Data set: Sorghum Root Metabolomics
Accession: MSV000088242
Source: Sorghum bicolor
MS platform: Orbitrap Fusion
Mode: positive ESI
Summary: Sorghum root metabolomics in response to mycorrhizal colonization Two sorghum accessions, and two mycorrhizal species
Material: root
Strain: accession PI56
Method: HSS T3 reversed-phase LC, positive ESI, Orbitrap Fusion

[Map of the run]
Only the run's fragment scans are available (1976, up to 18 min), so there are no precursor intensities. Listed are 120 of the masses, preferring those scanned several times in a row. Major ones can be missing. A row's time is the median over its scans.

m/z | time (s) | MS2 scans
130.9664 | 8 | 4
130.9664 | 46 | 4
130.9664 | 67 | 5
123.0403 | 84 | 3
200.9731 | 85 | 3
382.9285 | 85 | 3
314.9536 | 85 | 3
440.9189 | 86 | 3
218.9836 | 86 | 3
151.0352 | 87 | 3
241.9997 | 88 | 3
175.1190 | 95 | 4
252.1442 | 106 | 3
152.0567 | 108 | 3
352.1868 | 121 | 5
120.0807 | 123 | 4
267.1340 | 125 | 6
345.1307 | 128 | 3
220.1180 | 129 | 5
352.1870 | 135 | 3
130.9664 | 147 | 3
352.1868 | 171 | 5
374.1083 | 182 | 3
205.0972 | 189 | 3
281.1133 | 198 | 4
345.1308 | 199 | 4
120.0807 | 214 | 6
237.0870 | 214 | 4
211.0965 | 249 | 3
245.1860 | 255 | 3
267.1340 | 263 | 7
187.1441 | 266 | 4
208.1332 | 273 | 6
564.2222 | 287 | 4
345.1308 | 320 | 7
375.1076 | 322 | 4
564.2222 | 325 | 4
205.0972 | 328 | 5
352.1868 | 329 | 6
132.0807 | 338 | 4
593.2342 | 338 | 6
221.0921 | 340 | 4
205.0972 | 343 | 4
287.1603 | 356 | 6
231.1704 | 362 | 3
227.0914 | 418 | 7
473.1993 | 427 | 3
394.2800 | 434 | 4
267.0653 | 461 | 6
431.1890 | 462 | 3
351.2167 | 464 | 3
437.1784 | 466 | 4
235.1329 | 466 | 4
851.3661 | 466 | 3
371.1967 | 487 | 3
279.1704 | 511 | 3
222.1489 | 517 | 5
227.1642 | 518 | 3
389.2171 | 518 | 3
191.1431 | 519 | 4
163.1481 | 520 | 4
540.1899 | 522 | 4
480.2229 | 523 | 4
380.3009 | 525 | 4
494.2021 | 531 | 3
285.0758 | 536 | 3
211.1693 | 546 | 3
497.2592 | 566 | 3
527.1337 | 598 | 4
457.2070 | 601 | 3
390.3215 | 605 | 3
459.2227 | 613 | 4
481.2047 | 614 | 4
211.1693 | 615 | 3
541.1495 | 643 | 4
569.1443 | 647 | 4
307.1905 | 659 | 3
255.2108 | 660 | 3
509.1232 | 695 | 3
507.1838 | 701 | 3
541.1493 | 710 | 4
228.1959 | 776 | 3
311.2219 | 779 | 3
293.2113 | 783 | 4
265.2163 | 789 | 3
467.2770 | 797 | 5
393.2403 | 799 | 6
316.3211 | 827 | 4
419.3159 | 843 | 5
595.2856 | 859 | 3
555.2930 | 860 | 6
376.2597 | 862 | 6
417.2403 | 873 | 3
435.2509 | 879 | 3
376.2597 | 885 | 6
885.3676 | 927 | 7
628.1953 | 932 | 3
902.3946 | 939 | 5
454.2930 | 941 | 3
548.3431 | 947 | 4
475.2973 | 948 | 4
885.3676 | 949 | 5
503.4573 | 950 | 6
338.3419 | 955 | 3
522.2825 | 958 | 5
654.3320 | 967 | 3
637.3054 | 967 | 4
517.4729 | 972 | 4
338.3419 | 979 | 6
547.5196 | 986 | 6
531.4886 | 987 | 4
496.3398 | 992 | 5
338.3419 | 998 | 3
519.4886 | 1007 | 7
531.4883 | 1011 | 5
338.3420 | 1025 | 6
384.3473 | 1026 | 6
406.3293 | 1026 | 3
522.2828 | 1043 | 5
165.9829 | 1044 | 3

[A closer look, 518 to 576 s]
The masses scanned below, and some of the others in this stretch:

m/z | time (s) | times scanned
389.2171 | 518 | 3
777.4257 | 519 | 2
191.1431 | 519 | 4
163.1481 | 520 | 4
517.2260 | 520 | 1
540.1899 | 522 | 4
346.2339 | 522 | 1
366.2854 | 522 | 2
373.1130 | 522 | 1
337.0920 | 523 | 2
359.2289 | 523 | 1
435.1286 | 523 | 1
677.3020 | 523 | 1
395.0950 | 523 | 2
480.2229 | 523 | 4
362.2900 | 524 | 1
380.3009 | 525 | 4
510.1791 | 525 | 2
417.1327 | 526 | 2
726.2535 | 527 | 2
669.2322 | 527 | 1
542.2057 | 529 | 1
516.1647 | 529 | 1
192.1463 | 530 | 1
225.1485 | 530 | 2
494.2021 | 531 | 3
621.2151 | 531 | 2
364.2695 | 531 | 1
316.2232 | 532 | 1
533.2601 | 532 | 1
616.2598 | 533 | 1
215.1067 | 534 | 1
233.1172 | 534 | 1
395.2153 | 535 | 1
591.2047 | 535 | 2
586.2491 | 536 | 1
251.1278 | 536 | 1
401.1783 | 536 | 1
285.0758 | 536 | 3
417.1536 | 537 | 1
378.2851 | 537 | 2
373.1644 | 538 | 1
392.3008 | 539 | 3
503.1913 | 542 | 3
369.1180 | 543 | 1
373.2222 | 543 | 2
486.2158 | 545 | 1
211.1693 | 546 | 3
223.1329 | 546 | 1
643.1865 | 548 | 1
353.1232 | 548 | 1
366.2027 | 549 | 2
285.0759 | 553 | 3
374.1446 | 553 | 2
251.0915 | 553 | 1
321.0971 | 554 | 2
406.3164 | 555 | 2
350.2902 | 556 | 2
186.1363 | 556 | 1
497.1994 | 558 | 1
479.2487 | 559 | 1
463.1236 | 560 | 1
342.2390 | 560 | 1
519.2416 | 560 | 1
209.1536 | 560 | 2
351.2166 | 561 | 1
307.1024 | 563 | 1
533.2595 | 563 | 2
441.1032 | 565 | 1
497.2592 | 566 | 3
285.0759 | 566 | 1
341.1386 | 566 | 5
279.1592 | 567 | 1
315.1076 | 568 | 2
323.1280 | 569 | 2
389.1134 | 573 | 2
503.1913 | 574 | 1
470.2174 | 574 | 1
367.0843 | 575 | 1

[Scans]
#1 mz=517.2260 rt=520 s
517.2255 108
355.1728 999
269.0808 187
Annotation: Best ion formula, uncertain: C22H38NaO12+.

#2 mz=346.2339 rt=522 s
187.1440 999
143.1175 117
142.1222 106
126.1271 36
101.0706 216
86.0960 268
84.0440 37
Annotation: Ion C16H32N3O5+, likely [M+H]+ of C16H31N3O5; structure open.
Fragment ions:
- 187.1440 C9H19N2O2+
- 143.1175 C7H15N2O+
- 142.1222 C8H16NO+
- 101.0706 C4H9N2O+
- 86.0960 C5H12N+
Structure candidates for C16H31N3O5 [M+H]+, most likely first:
- Thr-Ile-Leu, CCC(C)C(NC(=O)C(N)C(C)O)C(=O)NC(CC(C)C)C(=O)O, p=0.10
- Thr-Ile-Ile, CCC(C)C(NC(=O)C(NC(=O)C(N)C(C)O)C(C)CC)C(=O)O, p=0.08
- Thr-Leu-Ile, CCC(C)C(NC(=O)C(CC(C)C)NC(=O)C(N)C(C)O)C(=O)O, p=0.05
- Thr-Leu-Leu, CC(C)CC(NC(=O)C(CC(C)C)NC(=O)C(N)C(C)O)C(=O)O, p=0.04
- none of these, p=0.73

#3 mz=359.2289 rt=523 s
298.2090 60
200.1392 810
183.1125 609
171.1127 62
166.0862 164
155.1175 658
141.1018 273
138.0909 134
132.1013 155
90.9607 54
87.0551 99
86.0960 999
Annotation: Tentatively Asn-Ile-Leu, CCC(C)C(NC(=O)C(N)CC(N)=O)C(=O)NC(CC(C)C)C(=O)O or a related isomer (C16H30N4O5, [M+H]+).
Fragment ions:
- 200.1392 C9H18N3O2+
- 183.1125 C9H15N2O2+
- 171.1127 C8H15N2O2+
- 166.0862 C9H12NO2+
- 155.1175 C8H15N2O+
- 141.1018 C7H13N2O+
- 138.0909 C8H12NO+
- 132.1013 C6H14NO2+
- 87.0551 C3H7N2O+
- 86.0960 C5H12N+

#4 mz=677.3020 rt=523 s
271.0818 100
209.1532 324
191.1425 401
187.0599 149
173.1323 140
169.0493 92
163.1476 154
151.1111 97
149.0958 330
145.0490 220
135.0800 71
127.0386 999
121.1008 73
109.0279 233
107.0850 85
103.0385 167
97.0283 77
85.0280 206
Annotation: Ion C31H49O16+, likely [M+H]+ of C31H48O16; structure open.
Fragment ions:
- 209.1532 C13H21O2+
- 191.1425 C13H19O+
- 187.0599 C8H11O5+
- 173.1323 C13H17+
- 169.0493 C8H9O4+
- 163.1476 C12H19+
- 151.1111 C10H15O+
- 149.0958 C10H13O+
- 145.0490 C6H9O4+
- 135.0800 C9H11O+
- 127.0386 C6H7O3+
- 121.1008 C9H13+
- 109.0279 C6H5O2+
- 107.0850 C8H11+
- 103.0385 C4H7O3+
- 97.0283 C5H5O2+
- 85.0280 C4H5O2+

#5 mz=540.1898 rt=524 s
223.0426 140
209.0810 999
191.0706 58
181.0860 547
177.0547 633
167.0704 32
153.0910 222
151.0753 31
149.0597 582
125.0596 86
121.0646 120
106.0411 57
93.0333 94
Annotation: Small ions: 125.0596 C7H9O2+, 121.0646 C8H9O+, 93.0333 C6H5O+.

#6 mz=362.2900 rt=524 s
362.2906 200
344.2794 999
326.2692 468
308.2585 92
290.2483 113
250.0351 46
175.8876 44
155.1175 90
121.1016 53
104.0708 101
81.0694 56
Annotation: Ion C19H40NO5+, likely [M+H]+ of C19H39NO5; structure open.

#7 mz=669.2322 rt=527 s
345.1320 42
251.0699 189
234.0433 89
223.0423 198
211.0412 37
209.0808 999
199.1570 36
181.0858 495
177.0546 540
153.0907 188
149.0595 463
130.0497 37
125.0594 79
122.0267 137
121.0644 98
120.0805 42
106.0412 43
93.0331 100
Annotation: Small ions: 153.0907 C9H13O2+, 125.0594 C7H9O2+, 121.0644 C8H9O+, 93.0331 C6H5O+.

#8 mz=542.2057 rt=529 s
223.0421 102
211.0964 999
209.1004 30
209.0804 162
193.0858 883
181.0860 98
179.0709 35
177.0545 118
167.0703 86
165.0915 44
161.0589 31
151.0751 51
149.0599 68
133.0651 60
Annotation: Best ion formula, uncertain: C25H36NO10S+.
Fragment ions:
- 223.0421 C11H11O3S+
- 211.0964 C11H15O4+
- 209.0804 C11H13O4+
- 193.0858 C11H13O3+
- 181.0860 C10H13O3+
- 177.0545 C10H9O3+
- 167.0703 C9H11O3+
- 151.0751 C9H11O2+
- 149.0599 C9H9O2+
- 133.0651 C9H9O+

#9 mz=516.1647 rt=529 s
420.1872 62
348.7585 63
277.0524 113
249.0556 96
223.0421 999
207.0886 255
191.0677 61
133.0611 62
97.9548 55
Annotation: Formula candidates: C21H30N3O10S+, score 0.40.

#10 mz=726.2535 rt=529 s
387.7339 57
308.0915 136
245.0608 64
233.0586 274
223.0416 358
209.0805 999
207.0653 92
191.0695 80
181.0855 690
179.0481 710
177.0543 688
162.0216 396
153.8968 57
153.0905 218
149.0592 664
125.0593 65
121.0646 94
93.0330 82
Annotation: Best ion formula, uncertain: C32H44N3O14S+.
Fragment ions:
- 245.0608 C5H13N2O9+
- 223.0416 C11H11O3S+
- 209.0805 C11H13O4+
- 207.0653 C11H11O4+
- 191.0695 C11H11O3+
- 181.0855 C10H13O3+
- 177.0543 C10H9O3+
- 162.0216 C5H8NO3S+
- 153.0905 C9H13O2+
- 149.0592 C9H9O2+
- 125.0593 C7H9O2+
- 121.0646 C8H9O+
- 93.0330 C6H5O+
Structure candidates for C32H43N3O14S [M+H]+, most likely first:
- COc1cc(C(SCC(NC(=O)CCC(N)C(=O)O)C(=O)NCC(=O)O)C(CO)Oc2c(OC)cc(C=CCO)cc2OC)cc(OC)c1O (in silico), p=0.12
- none of these, p=0.88

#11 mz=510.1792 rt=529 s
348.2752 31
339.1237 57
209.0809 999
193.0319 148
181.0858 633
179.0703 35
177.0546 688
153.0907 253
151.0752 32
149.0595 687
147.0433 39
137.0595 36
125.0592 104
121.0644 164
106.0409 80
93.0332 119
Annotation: Small ions: 153.0907 C9H13O2+, 125.0592 C7H9O2+, 121.0644 C8H9O+, 93.0332 C6H5O+. Formula candidates: C18H33NNaO14+, score 0.36.

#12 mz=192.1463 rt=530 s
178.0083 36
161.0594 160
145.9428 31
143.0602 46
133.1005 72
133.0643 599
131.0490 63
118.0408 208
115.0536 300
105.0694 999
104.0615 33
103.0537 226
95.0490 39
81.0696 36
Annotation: Best ion formula, uncertain: C13H19O+. The selected precursor is its M+1 isotope peak.

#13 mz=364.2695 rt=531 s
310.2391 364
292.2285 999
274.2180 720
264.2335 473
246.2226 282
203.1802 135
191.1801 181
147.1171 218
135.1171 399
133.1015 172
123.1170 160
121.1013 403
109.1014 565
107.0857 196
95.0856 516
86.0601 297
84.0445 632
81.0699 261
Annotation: Ion C18H38NO6+, likely [M+H]+ of C18H37NO6; structure open.
Fragment ions:
- 147.1171 C11H15+
- 135.1171 C10H15+
- 133.1015 C10H13+
- 123.1170 C9H15+
- 121.1013 C9H13+
- 109.1014 C8H13+
- 107.0857 C8H11+
- 95.0856 C7H11+
- 86.0601 C4H8NO+
- 84.0445 C4H6NO+
- 81.0699 C6H9+
Structure candidates for C18H37NO6 [M+H]+, most likely first:
- OCCCC(O)CCCCCCCCC(O)C1NC(CO)C(O)C1O, p=0.23
- OCCCCC(O)CCCCCCCC(O)C1NC(CO)C(O)C1O (in silico), p=0.06
- OCCCC(O)C(O)CCCCCCCCC1NC(CO)C(O)C1O, p=0.04
- none of these, p=0.67

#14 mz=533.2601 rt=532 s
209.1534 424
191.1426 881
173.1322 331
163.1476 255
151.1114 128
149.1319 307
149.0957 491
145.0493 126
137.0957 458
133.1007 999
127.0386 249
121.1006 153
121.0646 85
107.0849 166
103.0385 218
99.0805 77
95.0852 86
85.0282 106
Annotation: Tentatively CC1=CC(=O)CC(C)(C)C1C=CC(C)OC1OC(CO)C(O)C(O)C1OC1OC(CO)C(O)C(O)C1O or a related isomer (C25H40O12, [M+H]+). Likely class: Fatty Acyls.
Fragment ions:
- 209.1534 C13H21O2+
- 191.1426 C13H19O+
- 173.1322 C13H17+
- 163.1476 C12H19+
- 151.1114 C10H15O+
- 149.1319 C11H17+
- 149.0957 C10H13O+
- 145.0493 C6H9O4+
- 137.0957 C9H13O+
- 133.1007 C10H13+
- 127.0386 C6H7O3+
- 121.1006 C9H13+
- 121.0646 C8H9O+
- 107.0849 C8H11+
- 103.0385 C4H7O3+
- 99.0805 C6H11O+
- 95.0852 C7H11+
- 85.0282 C4H5O2+
Structure candidates for C25H40O12 [M+H]+, most likely first:
- CC1=CC(=O)CC(C)(C)C1C=CC(C)OC1OC(CO)C(O)C(O)C1OC1OC(CO)C(O)C(O)C1O, p=0.12
- CC1=CC(=O)CC(C)(C)C1C=CC(C)OC1OC(COC2OC(CO)C(O)C(O)C2O)C(O)C(O)C1O, p=0.11
- none of these, p=0.77

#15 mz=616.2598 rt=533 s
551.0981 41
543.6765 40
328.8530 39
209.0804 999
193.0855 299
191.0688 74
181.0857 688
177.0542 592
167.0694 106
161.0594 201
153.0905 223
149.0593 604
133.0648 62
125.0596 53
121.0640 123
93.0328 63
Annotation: Tentatively COc1cc(C=CCO)cc(OC)c1OC(CO)C(O)c1cc(OC)c(OC2OC(CO)C(O)C(O)C2O)c(OC)c1 or a related isomer (C28H38O14, [M+NH4]+).
Fragment ions:
- 209.0804 C11H13O4+
- 193.0855 C11H13O3+
- 191.0688 C11H11O3+
- 181.0857 C10H13O3+
- 177.0542 C10H9O3+
- 167.0694 C9H11O3+
- 161.0594 C10H9O2+
- 153.0905 C9H13O2+
- 149.0593 C9H9O2+
- 133.0648 C9H9O+
- 125.0596 C7H9O2+
- 121.0640 C8H9O+
- 93.0328 C6H5O+
Structure candidates for C28H38O14 [M+NH4]+, most likely first:
- COc1cc(C=CCO)cc(OC)c1OC(CO)C(O)c1cc(OC)c(OC2OC(CO)C(O)C(O)C2O)c(OC)c1, p=0.11
- COc1cc(C(O)C(COC2OC(CO)C(O)C(O)C2O)Oc2c(OC)cc(C=CCO)cc2OC)cc(OC)c1O, p=0.09
- COc1cc(C(O)C(CO)Oc2c(OC)cc(C=CCOC3OC(CO)C(O)C(O)C3O)cc2OC)cc(OC)c1O, p=0.04
- COc1cc(C(O)C(COC2C(O)OC(CO)C(O)C2O)Oc2c(OC)cc(C=CCO)cc2OC)cc(OC)c1O, p=0.03
- none of these, p=0.73

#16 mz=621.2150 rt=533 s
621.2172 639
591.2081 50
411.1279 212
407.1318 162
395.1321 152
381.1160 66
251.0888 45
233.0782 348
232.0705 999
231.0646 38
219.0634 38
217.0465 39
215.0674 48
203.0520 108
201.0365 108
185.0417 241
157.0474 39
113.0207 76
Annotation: Comes out with scan 15, and the two masses fit one molecule, C28H38O14, as [M+NH4]+ there and [M+Na]+ here. Going by this scan only: Formula candidates: C28H38NaO14+, score 0.60. Top candidate: [M+Na]+ of C28H38O14. Under C28H38NaO14+: peaks explained: 411.1279 C19H23O10+, 407.1318 C20H23O9+, 395.1321 C19H23O9+, 381.1160 C18H21O9+, 251.0888 C11H16NaO5+, 233.0782 C11H14NaO4+, 215.0674 C11H12NaO3+, 203.0520 C6H12NaO6+, 201.0365 C6H10NaO6+, 185.0417 C6H10NaO5+, 113.0207 C3H6NaO3+.

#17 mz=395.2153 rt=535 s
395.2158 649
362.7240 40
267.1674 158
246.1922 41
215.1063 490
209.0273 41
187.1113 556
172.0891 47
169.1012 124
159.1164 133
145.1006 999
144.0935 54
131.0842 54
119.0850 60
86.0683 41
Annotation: Ion C18H32N2NaO6+, likely [M+Na]+ of C18H32N2O6; structure open. This ion alone may not settle the call.
Fragment ions:
- 395.2158 C18H32N2NaO6+ precursor
- 267.1674 C12H24N2NaO3+
- 215.1063 C14H15O2+
- 187.1113 C13H15O+
- 169.1012 C13H13+
- 159.1164 C12H15+
- 145.1006 C11H13+
- 131.0842 C10H11+
- 119.0850 C9H11+

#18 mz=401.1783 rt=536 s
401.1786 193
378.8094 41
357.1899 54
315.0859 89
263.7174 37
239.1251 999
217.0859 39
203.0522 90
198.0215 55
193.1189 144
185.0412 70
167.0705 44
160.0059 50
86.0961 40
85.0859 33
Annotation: Ion C17H30NaO9+, likely [M+Na]+ of C17H30O9; structure open.
Fragment ions:
- 401.1786 C17H30NaO9+ precursor
- 239.1251 C11H20NaO4+
- 203.0522 C6H12NaO6+
- 193.1189 C10H18NaO2+
- 185.0412 C6H10NaO5+
- 167.0705 C9H11O3+

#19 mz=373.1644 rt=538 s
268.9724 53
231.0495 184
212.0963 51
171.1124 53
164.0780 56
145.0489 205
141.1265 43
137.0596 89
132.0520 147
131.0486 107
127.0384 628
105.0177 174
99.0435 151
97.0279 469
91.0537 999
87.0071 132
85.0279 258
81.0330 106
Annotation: The ion is C21H25O6+.
Fragment ions:
- 145.0489 C6H9O4+
- 141.1265 C9H17O+
- 137.0596 C8H9O2+
- 131.0486 C9H7O+
- 127.0384 C6H7O3+
- 105.0177 C3H5O4+
- 99.0435 C5H7O2+
- 97.0279 C5H5O2+
- 91.0537 C7H7+
- 87.0071 C3H3O3+
- 85.0279 C4H5O2+
- 81.0330 C5H5O+

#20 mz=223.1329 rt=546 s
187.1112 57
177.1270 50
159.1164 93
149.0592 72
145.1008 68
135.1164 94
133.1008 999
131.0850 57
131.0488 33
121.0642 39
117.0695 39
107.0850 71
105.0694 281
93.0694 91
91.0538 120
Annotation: The ion is C13H19O3+.
Fragment ions:
- 187.1112 C13H15O+ (2 H2O lost)
- 177.1270 C12H17O+ (CH2O2 lost)
- 159.1164 C12H15+ (CH2O2 + H2O lost)
- 149.0592 C9H9O2+ (C4H10O lost)
- 145.1008 C11H13+ (C2H6O3 lost)
- 135.1164 C10H15+ (C3H4O3 lost)
- 133.1008 C10H13+ (C3H6O3 lost)
- 131.0850 C10H11+ (C3H8O3 lost)
- 107.0850 C8H11+
- 105.0694 C8H9+
- 93.0694 C7H9+
- 91.0538 C7H7+

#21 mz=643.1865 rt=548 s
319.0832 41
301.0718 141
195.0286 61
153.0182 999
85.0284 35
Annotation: The ion is C28H35O17+.
Fragment ions:
- 195.0286 C9H7O5+
- 153.0182 C7H5O4+

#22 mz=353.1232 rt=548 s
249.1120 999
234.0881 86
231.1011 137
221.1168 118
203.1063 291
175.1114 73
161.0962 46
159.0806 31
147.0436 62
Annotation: Ion C17H21O8+, likely [M+H]+ of C17H20O8; structure open.
Fragment ions:
- 249.1120 C14H17O4+
- 231.1011 C14H15O3+
- 221.1168 C13H17O3+
- 203.1063 C13H15O2+
- 175.1114 C12H15O+
- 161.0962 C11H13O+
- 147.0436 C9H7O2+

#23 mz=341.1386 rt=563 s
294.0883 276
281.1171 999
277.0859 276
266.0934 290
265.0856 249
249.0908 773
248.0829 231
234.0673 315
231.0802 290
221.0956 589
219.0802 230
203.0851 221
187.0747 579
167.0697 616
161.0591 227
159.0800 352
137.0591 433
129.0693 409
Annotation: The ion is C20H21O5+.
Fragment ions:
- 294.0883 C18H14O4+•
- 281.1171 C18H17O3+ (C2H4O2 lost)
- 277.0859 C18H13O3+
- 266.0934 C17H14O3+•
- 265.0856 C17H13O3+ (C3H8O2 lost)
- 249.0908 C17H13O2+ (C3H8O3 lost)
- 248.0829 C17H12O2+•
- 234.0673 C16H10O2+•
- 231.0802 C17H11O+
- 221.0956 C16H13O+
- 219.0802 C16H11O+
- 203.0851 C16H11+
- 187.0747 C12H11O2+
- 167.0697 C9H11O3+
- 161.0591 C10H9O2+
- 159.0800 C11H11O+
- 137.0591 C8H9O2+
- 129.0693 C10H9+

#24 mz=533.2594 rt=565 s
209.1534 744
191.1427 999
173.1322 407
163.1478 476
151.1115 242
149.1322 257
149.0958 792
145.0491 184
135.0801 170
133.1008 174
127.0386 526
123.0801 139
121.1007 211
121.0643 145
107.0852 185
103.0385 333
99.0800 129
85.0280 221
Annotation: Ion C25H41O12+, likely [M+H]+ of C25H40O12; structure open.
Fragment ions:
- 209.1534 C13H21O2+
- 191.1427 C13H19O+
- 173.1322 C13H17+
- 163.1478 C12H19+
- 151.1115 C10H15O+
- 149.1322 C11H17+
- 149.0958 C10H13O+
- 145.0491 C6H9O4+
- 135.0801 C9H11O+
- 133.1008 C10H13+
- 127.0386 C6H7O3+
- 123.0801 C8H11O+
- 121.1007 C9H13+
- 121.0643 C8H9O+
- 107.0852 C8H11+
- 103.0385 C4H7O3+
- 99.0800 C6H11O+
- 85.0280 C4H5O2+

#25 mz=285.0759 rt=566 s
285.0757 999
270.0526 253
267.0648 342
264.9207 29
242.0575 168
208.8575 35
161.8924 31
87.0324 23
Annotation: Ion C16H13O5+, likely [M+H]+ of C16H12O5; structure open.
Fragment ions:
- 285.0757 C16H13O5+ precursor
- 267.0648 C16H11O4+ (H2O lost)
- 242.0575 C14H10O4+•

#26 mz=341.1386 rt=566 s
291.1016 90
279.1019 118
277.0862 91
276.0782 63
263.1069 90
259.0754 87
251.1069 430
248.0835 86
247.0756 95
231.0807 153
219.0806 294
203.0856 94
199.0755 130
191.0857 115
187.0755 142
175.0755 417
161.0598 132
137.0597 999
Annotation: The ion is C20H21O5+.
Fragment ions:
- 259.0754 C18H11O2+
- 219.0806 C16H11O+
- 203.0856 C16H11+
- 199.0755 C13H11O2+
- 191.0857 C15H11+
- 187.0755 C12H11O2+
- 175.0755 C11H11O2+
- 161.0598 C10H9O2+
- 137.0597 C8H9O2+
Structure candidates for C20H22O6 [M+H-H2O]+, most likely first:
- Dehydrodiconiferyl alcohol, COc1cc(C2Oc3c(OC)cc(C=CCO)cc3C2CO)ccc1O, p=0.10
- COc1cc(C2Oc3cc(C=CCO)cc(OC)c3C2CO)ccc1O, p=0.03
- none of these, p=0.87

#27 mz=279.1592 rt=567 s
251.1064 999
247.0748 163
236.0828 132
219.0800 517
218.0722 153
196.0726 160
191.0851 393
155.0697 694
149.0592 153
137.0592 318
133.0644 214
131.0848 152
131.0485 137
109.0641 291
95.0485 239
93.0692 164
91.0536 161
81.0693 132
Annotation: Best ion formula, uncertain: C16H23O4+.
Fragment ions:
- 196.0726 C10H12O4+•
- 191.0851 C15H11+
- 155.0697 C8H11O3+
- 149.0592 C9H9O2+
- 137.0592 C8H9O2+
- 133.0644 C9H9O+
- 131.0848 C10H11+
- 131.0485 C9H7O+
- 109.0641 C7H9O+
- 95.0485 C6H7O+
- 93.0692 C7H9+
- 91.0536 C7H7+
- 81.0693 C6H9+

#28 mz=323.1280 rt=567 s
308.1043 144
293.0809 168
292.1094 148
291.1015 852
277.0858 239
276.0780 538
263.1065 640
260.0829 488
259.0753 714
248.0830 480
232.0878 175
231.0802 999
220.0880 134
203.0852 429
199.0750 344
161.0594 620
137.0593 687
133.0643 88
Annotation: The ion is C20H19O4+.
Fragment ions:
- 292.1094 C19H16O3+•
- 291.1015 C19H15O3+ (CH4O lost)
- 277.0858 C18H13O3+ (C2H6O lost)
- 276.0780 C18H12O3+•
- 263.1065 C18H15O2+ (C2H4O2 lost)
- 260.0829 C18H12O2+•
- 259.0753 C18H11O2+
- 248.0830 C17H12O2+•
- 232.0878 C17H12O+•
- 231.0802 C17H11O+ (C3H8O3 lost)
- 220.0880 C16H12O+•
- 203.0852 C16H11+
- 199.0750 C13H11O2+
- 161.0594 C10H9O2+
- 137.0593 C8H9O2+
- 133.0643 C9H9O+

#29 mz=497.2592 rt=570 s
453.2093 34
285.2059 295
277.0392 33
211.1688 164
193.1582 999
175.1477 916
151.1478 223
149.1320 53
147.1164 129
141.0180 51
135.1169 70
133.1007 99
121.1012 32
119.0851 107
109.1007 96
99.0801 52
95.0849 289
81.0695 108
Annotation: Ion C22H41O12+, likely [M+H]+ of C22H40O12; structure open. Likely class: Fatty Acyls.
Fragment ions:
- 285.2059 C16H29O4+
- 211.1688 C13H23O2+
- 193.1582 C13H21O+
- 175.1477 C13H19+
- 151.1478 C11H19+
- 149.1320 C11H17+
- 147.1164 C11H15+
- 141.0180 C6H5O4+
- 135.1169 C10H15+
- 133.1007 C10H13+
- 119.0851 C9H11+
- 109.1007 C8H13+
- 99.0801 C6H11O+
- 95.0849 C7H11+
- 81.0695 C6H9+

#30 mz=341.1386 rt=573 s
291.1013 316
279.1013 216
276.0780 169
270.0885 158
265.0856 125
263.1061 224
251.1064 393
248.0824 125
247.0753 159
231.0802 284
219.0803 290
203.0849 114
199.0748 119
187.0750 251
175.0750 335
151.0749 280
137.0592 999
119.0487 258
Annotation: The ion is C20H21O5+.
Fragment ions:
- 291.1013 C19H15O3+
- 279.1013 C18H15O3+ (C2H6O2 lost)
- 276.0780 C18H12O3+•
- 270.0885 C16H14O4+•
- 265.0856 C17H13O3+ (C3H8O2 lost)
- 263.1061 C18H15O2+ (C2H6O3 lost)
- 251.1064 C17H15O2+ (C3H6O3 lost)
- 248.0824 C17H12O2+•
- 247.0753 C17H11O2+
- 231.0802 C17H11O+
- 219.0803 C16H11O+
- 203.0849 C16H11+
- 199.0748 C13H11O2+
- 187.0750 C12H11O2+
- 175.0750 C11H11O2+
- 151.0749 C9H11O2+
- 137.0592 C8H9O2+
- 119.0487 C8H7O+

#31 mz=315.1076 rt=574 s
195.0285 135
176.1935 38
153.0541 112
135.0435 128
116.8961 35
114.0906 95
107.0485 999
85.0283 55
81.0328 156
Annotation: Ion C14H19O8+, likely [M+H]+ of C14H18O8; structure open.
Fragment ions:
- 195.0285 C9H7O5+
- 153.0541 C8H9O3+
- 135.0435 C8H7O2+
- 107.0485 C7H7O+
- 85.0283 C4H5O2+
- 81.0328 C5H5O+

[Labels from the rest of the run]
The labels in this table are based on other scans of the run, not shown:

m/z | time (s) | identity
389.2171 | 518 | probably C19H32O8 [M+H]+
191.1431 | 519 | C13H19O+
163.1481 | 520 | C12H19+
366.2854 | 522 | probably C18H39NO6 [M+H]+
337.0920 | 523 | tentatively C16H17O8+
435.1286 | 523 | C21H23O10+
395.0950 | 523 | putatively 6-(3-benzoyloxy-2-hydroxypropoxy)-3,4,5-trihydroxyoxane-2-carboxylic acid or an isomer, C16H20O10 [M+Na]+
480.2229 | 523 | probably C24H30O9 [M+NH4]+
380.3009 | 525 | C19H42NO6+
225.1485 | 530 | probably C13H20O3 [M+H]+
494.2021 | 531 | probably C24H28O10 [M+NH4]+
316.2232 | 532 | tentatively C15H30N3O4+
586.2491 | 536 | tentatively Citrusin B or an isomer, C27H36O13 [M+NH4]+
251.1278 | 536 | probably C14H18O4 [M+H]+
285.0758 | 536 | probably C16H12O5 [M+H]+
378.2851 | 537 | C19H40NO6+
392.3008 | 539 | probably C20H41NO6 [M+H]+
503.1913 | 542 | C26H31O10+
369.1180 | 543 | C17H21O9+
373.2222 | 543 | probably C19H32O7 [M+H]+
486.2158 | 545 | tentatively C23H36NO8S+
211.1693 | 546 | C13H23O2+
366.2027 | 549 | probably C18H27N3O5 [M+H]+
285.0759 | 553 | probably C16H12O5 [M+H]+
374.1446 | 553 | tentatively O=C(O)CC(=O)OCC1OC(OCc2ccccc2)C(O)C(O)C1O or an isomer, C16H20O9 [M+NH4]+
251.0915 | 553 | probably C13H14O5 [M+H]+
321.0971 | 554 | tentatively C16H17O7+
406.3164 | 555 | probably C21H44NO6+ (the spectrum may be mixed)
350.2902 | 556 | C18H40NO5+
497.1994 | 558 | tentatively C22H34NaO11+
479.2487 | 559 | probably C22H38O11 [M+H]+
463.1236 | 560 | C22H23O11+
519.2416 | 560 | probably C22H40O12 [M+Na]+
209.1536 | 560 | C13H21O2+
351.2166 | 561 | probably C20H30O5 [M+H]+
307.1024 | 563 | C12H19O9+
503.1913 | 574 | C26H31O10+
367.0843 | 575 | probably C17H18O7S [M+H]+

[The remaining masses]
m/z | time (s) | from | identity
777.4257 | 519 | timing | probably [2M+H]+ of the molecule that gives 389.2171 (C19H32O8)
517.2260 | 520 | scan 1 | tentatively C22H38NaO12+
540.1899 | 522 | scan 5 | no label
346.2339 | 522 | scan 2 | probably C16H31N3O5 [M+H]+
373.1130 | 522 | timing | probably [M+H]+ of the molecule that gives 395.0950 (C16H20O10)
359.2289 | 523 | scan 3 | tentatively Asn-Ile-Leu or an isomer, C16H30N4O5 [M+H]+
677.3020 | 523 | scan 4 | probably C31H48O16 [M+H]+
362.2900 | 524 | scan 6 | probably C19H39NO5 [M+H]+
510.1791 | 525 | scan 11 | no label
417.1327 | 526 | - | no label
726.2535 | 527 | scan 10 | tentatively C32H44N3O14S+
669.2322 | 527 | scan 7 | no label
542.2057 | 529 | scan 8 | tentatively C25H36NO10S+
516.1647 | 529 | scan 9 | no label
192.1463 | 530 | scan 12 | perhaps an isotope peak of C13H19O+
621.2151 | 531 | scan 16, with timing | probably [M+Na]+ of the molecule that gives 616.2598 (C28H38O14)
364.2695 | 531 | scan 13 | probably C18H37NO6 [M+H]+
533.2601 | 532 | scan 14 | tentatively CC1=CC(=O)CC(C)(C)C1C=CC(C)OC1OC(CO)C(O)C(O)C1OC1OC(CO)C(O)C(O)C1O or an isomer, C25H40O12 [M+H]+
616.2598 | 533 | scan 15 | tentatively COc1cc(C=CCO)cc(OC)c1OC(CO)C(O)c1cc(OC)c(OC2OC(CO)C(O)C(O)C2O)c(OC)c1 or an isomer, C28H38O14 [M+NH4]+
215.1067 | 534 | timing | probably [M+H-2H2O]+ of the molecule that gives 251.1278 (C14H18O4)
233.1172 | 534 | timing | probably [M+H-H2O]+ of the molecule that gives 251.1278 (C14H18O4)
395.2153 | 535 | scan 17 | probably C18H32N2O6 [M+Na]+
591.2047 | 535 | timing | probably [M+Na]+ of the molecule that gives 586.2491 (tentatively Citrusin B or an isomer)
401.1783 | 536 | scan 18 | probably C17H30O9 [M+Na]+
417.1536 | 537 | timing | probably [M+K]+ of the molecule that gives 401.1783 (C17H30O9)
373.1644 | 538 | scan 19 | C21H25O6+
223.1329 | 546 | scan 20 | C13H19O3+
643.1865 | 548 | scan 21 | C28H35O17+
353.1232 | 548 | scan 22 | probably C17H20O8 [M+H]+
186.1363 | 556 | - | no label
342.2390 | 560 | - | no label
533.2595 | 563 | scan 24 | probably C25H40O12 [M+H]+
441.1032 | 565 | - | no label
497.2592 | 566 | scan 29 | probably C22H40O12 [M+H]+
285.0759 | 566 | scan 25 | probably C16H12O5 [M+H]+
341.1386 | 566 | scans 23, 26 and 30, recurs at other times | C20H21O5+ (perhaps background, or a peak's tail)
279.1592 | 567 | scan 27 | tentatively C16H23O4+
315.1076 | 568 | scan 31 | probably C14H18O8 [M+H]+
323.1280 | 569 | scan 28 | C20H19O4+
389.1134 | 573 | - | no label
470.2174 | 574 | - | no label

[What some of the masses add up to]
- At 518 s, 2 masses probably come from one molecule, C19H32O8: 389.2171 [M+H]+ and 777.4257 [2M+H]+.
- At 523 s, 2 masses probably come from one molecule, putatively 6-(3-benzoyloxy-2-hydroxypropoxy)-3,4,5-trihydroxyoxane-2-carboxylic acid or an isomer (C16H20O10): 395.0950 [M+Na]+ and 373.1130 [M+H]+.
- At 533 s, 2 masses probably come from one molecule, tentatively COc1cc(C=CCO)cc(OC)c1OC(CO)C(O)c1cc(OC)c(OC2OC(CO)C(O)C(O)C2O)c(OC)c1 or an isomer (C28H38O14): 616.2598 [M+NH4]+ and 621.2151 [M+Na]+.
- At 536 s, 2 masses probably come from one molecule, tentatively Citrusin B or an isomer (C27H36O13): 586.2491 [M+NH4]+ and 591.2047 [M+Na]+.
- At 536 s, 3 masses probably come from one molecule, C14H18O4: 251.1278 [M+H]+, 233.1172 [M+H-H2O]+ and 215.1067 [M+H-2H2O]+.
- At 536 s, 2 masses probably come from one molecule, C17H30O9: 401.1783 [M+Na]+ and 417.1536 [M+K]+.